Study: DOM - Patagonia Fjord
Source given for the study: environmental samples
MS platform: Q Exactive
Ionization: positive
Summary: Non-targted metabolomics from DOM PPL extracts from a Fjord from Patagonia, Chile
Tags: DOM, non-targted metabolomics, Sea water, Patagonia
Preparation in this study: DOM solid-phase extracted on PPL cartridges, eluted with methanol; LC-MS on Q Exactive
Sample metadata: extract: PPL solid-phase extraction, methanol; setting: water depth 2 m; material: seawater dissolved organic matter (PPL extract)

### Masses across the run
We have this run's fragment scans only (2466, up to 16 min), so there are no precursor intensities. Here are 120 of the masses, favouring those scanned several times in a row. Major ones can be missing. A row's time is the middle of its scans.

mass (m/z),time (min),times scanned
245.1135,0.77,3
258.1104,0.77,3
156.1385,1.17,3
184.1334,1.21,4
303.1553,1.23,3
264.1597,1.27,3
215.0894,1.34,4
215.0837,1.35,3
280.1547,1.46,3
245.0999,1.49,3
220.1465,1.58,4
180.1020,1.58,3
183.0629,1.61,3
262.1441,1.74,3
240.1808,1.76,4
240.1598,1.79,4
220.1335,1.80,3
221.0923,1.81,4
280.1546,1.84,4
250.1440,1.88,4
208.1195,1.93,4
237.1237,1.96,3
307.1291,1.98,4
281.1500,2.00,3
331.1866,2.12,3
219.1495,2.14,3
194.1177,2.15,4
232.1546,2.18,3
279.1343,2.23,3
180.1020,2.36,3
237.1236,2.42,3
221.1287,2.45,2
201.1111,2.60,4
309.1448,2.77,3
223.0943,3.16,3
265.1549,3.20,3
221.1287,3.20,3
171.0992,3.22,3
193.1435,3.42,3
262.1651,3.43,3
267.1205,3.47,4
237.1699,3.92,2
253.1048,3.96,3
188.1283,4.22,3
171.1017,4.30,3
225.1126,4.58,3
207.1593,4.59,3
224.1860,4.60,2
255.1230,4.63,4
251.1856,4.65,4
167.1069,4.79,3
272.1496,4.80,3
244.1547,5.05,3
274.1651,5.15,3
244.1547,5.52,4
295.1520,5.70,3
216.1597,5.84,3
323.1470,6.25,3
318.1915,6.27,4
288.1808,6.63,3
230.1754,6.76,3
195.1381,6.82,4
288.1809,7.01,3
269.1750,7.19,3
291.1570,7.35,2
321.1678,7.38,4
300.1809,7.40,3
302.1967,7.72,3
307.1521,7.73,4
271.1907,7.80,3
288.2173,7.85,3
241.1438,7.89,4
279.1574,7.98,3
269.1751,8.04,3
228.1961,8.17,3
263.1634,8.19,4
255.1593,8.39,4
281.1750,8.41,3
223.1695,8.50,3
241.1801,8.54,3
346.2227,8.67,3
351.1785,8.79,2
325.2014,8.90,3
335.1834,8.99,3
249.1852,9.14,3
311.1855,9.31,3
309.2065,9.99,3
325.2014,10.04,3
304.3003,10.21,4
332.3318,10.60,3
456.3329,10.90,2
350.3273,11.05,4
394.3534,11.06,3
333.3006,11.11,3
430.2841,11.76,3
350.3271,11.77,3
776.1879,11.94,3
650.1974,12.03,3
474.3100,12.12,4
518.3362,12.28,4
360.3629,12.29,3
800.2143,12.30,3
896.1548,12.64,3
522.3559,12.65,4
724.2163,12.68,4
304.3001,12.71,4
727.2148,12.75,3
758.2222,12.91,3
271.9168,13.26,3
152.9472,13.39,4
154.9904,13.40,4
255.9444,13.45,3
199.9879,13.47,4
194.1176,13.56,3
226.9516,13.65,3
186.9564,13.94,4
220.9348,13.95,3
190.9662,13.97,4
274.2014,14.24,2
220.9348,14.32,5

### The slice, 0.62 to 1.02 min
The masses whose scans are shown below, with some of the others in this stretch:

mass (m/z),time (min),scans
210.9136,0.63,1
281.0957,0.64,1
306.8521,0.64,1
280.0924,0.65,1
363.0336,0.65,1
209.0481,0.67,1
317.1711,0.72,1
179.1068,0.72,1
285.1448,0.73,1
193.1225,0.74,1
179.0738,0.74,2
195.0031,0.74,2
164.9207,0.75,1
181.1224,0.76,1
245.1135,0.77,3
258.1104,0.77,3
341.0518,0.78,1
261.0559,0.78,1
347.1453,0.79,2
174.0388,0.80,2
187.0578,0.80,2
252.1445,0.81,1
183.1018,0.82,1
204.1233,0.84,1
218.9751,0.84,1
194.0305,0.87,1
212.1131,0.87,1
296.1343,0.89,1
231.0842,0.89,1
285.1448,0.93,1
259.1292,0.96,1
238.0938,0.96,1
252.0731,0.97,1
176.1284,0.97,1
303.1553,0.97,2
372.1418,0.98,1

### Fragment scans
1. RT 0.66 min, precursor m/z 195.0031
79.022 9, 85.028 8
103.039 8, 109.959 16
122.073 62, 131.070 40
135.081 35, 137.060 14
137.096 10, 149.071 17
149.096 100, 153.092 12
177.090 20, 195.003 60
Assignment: Tentative composition C3H9NaO6P+. The call may need more than this one scan.

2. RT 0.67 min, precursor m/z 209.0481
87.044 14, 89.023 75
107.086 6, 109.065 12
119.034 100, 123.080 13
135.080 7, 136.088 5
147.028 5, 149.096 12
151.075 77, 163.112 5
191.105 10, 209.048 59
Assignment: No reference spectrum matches. No formula scored well. Fragments with one fitting formula: 119.034 C4H7O4+, 89.023 C3H5O3+, 87.044 C4H7O2+.

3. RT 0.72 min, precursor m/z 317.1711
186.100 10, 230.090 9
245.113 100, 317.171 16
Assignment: Likely formula C14H24N2O6 ([M+H]+, ion C14H25N2O6+). Estimated probability 0.73. Class: Carboxylic acids and derivatives.
Fragment ions: 245.113 C10H17N2O5+ | 317.171 C14H25N2O6+ precursor

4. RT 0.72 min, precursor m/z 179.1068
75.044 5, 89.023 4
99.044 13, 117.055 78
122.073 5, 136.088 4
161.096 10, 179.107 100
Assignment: Likely formula C11H14O2 ([M+H]+, ion C11H15O2+).

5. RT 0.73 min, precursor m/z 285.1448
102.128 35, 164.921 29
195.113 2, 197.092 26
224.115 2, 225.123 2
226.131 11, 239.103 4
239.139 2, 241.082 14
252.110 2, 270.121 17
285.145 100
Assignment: [M+H]+ of C13H20N2O5, probably Palythene, CC=CNC1=C(OC)C(=NCC(=O)O)CC(O)(CO)C1. Estimated probability 0.72. Class: Carboxylic acids and derivatives.
Structure candidates for C13H20N2O5 [M+H]+, most likely first: 0.72 Palythene, CC=CNC1=C(OC)C(=NCC(=O)O)CC(O)(CO)C1 | 0.28 none of these
Fragment ions: 102.128 C6H16N+ | 195.113 C10H15N2O2+ | 197.092 C9H13N2O3+ | 225.123 C11H17N2O3+ from *N=C1CC(O)(CO)CC(NC=CC)=C1OC | 226.131 C11H18N2O3+• | 239.103 C11H15N2O4+ | 239.139 C12H19N2O3+ | 241.082 C10H13N2O5+ | 270.121 C12H18N2O5+• | 285.145 C13H21N2O5+ precursor

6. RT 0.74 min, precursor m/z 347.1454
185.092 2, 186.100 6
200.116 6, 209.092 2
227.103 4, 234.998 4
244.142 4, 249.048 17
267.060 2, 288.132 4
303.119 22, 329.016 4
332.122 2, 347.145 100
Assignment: [M+H]+ of C14H22N2O8, probably Porphyra-334, COC1=C(NC(C(=O)O)C(C)O)CC(O)(CO)CC1=NCC(=O)O. Estimated probability 0.74. Class: Carboxylic acids and derivatives.
Structure candidates for C14H22N2O8 [M+H]+, most likely first: 0.74 Porphyra-334, COC1=C(NC(C(=O)O)C(C)O)CC(O)(CO)CC1=NCC(=O)O | 0.26 none of these
Fragment ions: 185.092 C8H13N2O3+ | 209.092 C10H13N2O3+ | 227.103 C10H15N2O4+ | 249.048 C8H11NO8+• | 288.132 C12H20N2O6+• | 303.119 C12H19N2O7+ | 347.145 C14H23N2O8+ precursor

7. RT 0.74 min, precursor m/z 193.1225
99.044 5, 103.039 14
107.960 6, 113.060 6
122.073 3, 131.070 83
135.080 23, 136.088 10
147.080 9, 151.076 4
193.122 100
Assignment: Composition C12H17O2+; not identified further.

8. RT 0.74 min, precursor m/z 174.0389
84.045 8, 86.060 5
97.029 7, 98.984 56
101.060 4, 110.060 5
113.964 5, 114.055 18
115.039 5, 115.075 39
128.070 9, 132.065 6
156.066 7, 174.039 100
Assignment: Tentative composition C5H5N5NaO+. Another ion of the same compound would help confirm this.

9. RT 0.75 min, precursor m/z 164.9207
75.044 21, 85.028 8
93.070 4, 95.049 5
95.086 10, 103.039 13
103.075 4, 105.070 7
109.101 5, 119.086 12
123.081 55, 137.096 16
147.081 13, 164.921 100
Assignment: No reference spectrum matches. No formula scored well.

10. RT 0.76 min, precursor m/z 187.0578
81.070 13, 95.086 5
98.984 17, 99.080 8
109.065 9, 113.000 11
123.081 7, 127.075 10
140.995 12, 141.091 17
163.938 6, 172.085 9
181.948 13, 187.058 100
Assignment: Tentative composition C6H12NaO5+.

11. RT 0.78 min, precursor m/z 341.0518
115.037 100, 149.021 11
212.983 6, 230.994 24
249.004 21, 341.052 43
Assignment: [M+Na]+ of C9H18O10S; a weak lead is O=S(=O)(O)CC1OC(OCC(O)CO)C(O)C(O)C1O or something close to it. Estimated probability 0.70. Class: Glycerolipids.
Fragment ions: 115.037 C3H8NaO3+ | 249.004 C6H10NaO7S+ | 341.052 C9H18NaO10S+ precursor

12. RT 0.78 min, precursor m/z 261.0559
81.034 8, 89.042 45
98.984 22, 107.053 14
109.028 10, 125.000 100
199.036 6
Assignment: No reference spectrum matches. Candidate ion formulas, none certain: C7H18O6PS+, score 0.33; C9H18KO4S+, score 0.11; C12H14NaO3S+, score 0.08. Fragments with one fitting formula: 109.028 C6H5O2+, 81.034 C5H5O+.

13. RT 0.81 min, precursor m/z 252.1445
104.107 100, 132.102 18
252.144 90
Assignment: Likely formula C10H22NO6 ([M]+, ion C10H22NO6+). Estimated probability 0.80.
Structure candidates for C10H22NO6 [M]+, most likely first: 0.20 C[N+](C)(C)CCOC(=O)C(O)C(O)C(O)CO (in silico) | 0.80 none of these
Fragment ions: 104.107 C5H14NO+ | 132.102 C6H14NO2+ | 252.144 C10H22NO6+ precursor

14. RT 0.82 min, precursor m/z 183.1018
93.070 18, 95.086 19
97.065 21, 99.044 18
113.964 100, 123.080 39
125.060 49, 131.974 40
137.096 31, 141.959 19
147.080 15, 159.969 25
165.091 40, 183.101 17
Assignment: Likely formula C10H14O3 ([M+H]+, ion C10H15O3+). Estimated probability 0.79.
Fragment ions: 93.070 C7H9+ | 95.086 C7H11+ | 97.065 C6H9O+ | 99.044 C5H7O2+ | 125.060 C7H9O2+ | 137.096 C9H13O+ | 147.080 C10H11O+ | 165.091 C10H13O2+ | 183.101 C10H15O3+ precursor

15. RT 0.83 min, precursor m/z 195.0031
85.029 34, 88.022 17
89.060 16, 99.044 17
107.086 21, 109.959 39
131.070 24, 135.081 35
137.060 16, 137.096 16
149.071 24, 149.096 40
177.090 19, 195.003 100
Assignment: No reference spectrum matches. No formula scored well.

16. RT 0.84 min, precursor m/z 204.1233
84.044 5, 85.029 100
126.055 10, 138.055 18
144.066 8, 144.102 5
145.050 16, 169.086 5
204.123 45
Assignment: [M]+ of C9H18NO4; a weak lead is Acetylcarnitine, CC(=O)OC(CC(=O)O)C[N+](C)(C)C or something close to it. Estimated probability 0.56.
Fragment ions: 84.044 C4H6NO+ | 85.029 C4H5O2+ | 126.055 C6H8NO2+ | 138.055 C7H8NO2+ | 144.066 C6H10NO3+ | 144.102 C7H14NO2+ | 145.050 C6H9O4+ | 169.086 C9H13O3+ | 204.123 C9H18NO4+ precursor

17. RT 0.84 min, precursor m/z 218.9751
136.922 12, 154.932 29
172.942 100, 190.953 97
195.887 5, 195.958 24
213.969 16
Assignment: Reads as inorganic or metal-containing ion. Estimated probability 0.80.

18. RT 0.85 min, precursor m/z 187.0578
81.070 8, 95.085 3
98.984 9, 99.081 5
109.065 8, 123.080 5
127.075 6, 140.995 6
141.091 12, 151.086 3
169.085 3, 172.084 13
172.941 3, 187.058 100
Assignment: Tentative composition C6H12NaO5+.

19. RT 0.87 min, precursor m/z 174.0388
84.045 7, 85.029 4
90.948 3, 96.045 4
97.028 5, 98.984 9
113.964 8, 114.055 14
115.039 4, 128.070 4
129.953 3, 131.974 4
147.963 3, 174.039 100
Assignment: Composition C5H5N5NaO+; not identified further. Another ion of the same compound would help confirm this.

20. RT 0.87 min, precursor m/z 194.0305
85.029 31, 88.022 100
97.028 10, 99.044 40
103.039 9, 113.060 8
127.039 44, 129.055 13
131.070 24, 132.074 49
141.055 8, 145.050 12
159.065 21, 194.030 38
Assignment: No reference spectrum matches. No formula scored well. Fragments with one fitting formula: 127.039 C6H7O3+.

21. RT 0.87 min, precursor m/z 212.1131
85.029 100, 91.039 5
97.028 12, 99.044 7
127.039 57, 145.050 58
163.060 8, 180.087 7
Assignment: [M+NH4]+ of C7H14O6; a weak lead is Methyl beta-galactoside, COC1OC(CO)C(O)C(O)C1O or something close to it. Estimated probability 0.51. Class: Organooxygen compounds.
Fragment ions: 85.029 C4H5O2+ | 91.039 C3H7O3+ | 97.028 C5H5O2+ | 99.044 C5H7O2+ | 127.039 C6H7O3+ | 145.050 C6H9O4+ | 163.060 C6H11O5+ | 180.087 C6H14NO5+

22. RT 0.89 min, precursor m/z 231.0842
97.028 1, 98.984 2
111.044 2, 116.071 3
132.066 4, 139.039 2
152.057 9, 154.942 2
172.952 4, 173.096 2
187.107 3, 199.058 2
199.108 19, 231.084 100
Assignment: Tentative composition C8H16NaO6+. The call may need more than this one scan.

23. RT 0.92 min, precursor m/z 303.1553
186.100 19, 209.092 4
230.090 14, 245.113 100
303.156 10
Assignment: Tentative composition C13H23N2O6+. Estimated probability 0.60.
Structure candidates for C13H22N2O6 [M+H]+, most likely first: 0.45 Palythinol, COC1=C(NCC(=O)O)CC(O)(CO)CC1=NC(C)CO | 0.55 none of these
Fragment ions: 209.092 C10H13N2O3+ | 230.090 C9H14N2O5+• | 245.113 C10H17N2O5+ | 303.156 C13H23N2O6+ precursor

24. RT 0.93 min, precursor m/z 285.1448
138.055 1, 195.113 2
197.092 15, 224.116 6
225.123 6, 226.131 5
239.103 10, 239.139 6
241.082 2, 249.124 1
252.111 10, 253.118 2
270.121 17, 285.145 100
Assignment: [M+H]+ of C13H20N2O5, probably Palythene, CC=CNC1=C(OC)C(=NCC(=O)O)CC(O)(CO)C1. Estimated probability 0.76. Class: Carboxylic acids and derivatives.
Structure candidates for C13H20N2O5 [M+H]+, most likely first: 0.76 Palythene, CC=CNC1=C(OC)C(=NCC(=O)O)CC(O)(CO)C1 | 0.24 none of these
Fragment ions: 138.055 C7H8NO2+ | 195.113 C10H15N2O2+ | 197.092 C9H13N2O3+ | 224.116 C11H16N2O3+• | 225.123 C11H17N2O3+ from *N=C1CC(O)(CO)CC(NC=CC)=C1OC | 226.131 C11H18N2O3+• | 239.103 C11H15N2O4+ | 239.139 C12H19N2O3+ | 241.082 C10H13N2O5+ | 249.124 C13H17N2O3+ | 252.111 C12H16N2O4+• | 253.118 C12H17N2O4+ | 270.121 C12H18N2O5+• | 285.145 C13H21N2O5+ precursor

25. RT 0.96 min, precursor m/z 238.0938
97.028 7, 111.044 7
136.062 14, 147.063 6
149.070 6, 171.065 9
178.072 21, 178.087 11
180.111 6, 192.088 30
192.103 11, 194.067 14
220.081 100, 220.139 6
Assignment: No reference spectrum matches. No formula scored well. Mass differences fit CH2O2 to 192.088, C2H4O2 to 178.072. Fragments with one fitting formula: 171.065 C8H11O4+, 136.062 C5H6N5+.

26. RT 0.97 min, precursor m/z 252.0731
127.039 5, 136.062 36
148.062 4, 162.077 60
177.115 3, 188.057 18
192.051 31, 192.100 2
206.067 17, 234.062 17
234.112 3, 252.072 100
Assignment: [M+H]+ of C9H9N5O4, probably 2-(9H-purin-6-ylamino)butanedioic acid, O=C(O)CC(Nc1ncnc2[nH]cnc12)C(=O)O. Estimated probability 0.72. Class: Carboxylic acids and derivatives.
Structure candidates for C9H9N5O4 [M+H]+, most likely first: 0.72 2-(9H-purin-6-ylamino)butanedioic acid, O=C(O)CC(Nc1ncnc2[nH]cnc12)C(=O)O | 0.28 none of these
Fragment ions: 127.039 C6H7O3+ | 136.062 C5H6N5+ protonated adenine | 148.062 C6H6N5+ | 162.077 C7H8N5+ | 188.057 C8H6N5O+ | 192.051 C7H6N5O2+ from *C(Nc1ncnc2[nH]cnc12)C(=O)O | 206.067 C8H8N5O2+ | 234.062 C9H8N5O3+ | 252.072 C9H10N5O4+ precursor

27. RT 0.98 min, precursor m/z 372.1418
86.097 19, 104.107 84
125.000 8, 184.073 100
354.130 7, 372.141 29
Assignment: Likely formula C13H26NO9P ([M+H]+, ion C13H27NO9P+). Estimated probability 0.96. Class: Glycerophospholipids.
Fragment ions: 86.097 C5H12N+ | 104.107 C5H14NO+ | 125.000 C2H6O4P+ | 184.073 C5H15NO4P+ | 372.141 C13H27NO9P+ precursor

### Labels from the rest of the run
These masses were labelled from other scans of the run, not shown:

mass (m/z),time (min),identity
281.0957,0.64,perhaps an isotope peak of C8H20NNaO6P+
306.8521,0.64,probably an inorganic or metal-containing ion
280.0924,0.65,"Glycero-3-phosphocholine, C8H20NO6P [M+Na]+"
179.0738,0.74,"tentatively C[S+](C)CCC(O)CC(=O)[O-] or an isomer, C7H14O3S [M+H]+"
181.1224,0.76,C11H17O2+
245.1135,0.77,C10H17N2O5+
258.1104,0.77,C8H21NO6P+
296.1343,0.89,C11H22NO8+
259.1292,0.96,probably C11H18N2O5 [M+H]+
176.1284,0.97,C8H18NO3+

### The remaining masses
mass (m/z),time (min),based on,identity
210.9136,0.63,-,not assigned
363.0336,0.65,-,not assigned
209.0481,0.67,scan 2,not assigned
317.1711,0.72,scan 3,probably C14H24N2O6 [M+H]+
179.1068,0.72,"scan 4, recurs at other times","probably C11H14O2 [M+H]+ (perhaps background, or a peak's tail)"
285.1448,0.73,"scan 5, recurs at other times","likely Palythene, C13H20N2O5 [M+H]+ (perhaps background, or a peak's tail)"
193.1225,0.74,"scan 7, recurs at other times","probably C12H17O2+ (perhaps background, or a peak's tail)"
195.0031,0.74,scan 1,tentatively C3H9NaO6P+
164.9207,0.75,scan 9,not assigned
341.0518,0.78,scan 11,"tentatively O=S(=O)(O)CC1OC(OCC(O)CO)C(O)C(O)C1O or an isomer, C9H18O10S [M+Na]+"
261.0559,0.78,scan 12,not assigned
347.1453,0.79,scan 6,"likely Porphyra-334, C14H22N2O8 [M+H]+"
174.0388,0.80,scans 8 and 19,tentatively C5H5N5NaO+
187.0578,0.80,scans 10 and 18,tentatively C6H12NaO5+
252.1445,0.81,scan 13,probably C10H22NO6 [M]+
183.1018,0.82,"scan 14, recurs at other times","probably C10H14O3 [M+H]+ (perhaps background, or a peak's tail)"
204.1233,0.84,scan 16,"tentatively Acetylcarnitine or an isomer, C9H18NO4 [M]+"
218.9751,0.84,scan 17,probably an inorganic or metal-containing ion
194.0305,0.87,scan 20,not assigned
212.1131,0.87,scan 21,"tentatively Methyl beta-galactoside or an isomer, C7H14O6 [M+NH4]+"
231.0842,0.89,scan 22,tentatively C8H16NaO6+
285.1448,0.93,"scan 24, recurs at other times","likely Palythene, C13H20N2O5 [M+H]+ (perhaps background, or a peak's tail)"
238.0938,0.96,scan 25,not assigned
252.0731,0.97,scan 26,"likely 2-(9H-purin-6-ylamino)butanedioic acid, C9H9N5O4 [M+H]+"
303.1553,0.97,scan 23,tentatively C13H23N2O6+
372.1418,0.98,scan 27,probably C13H26NO9P [M+H]+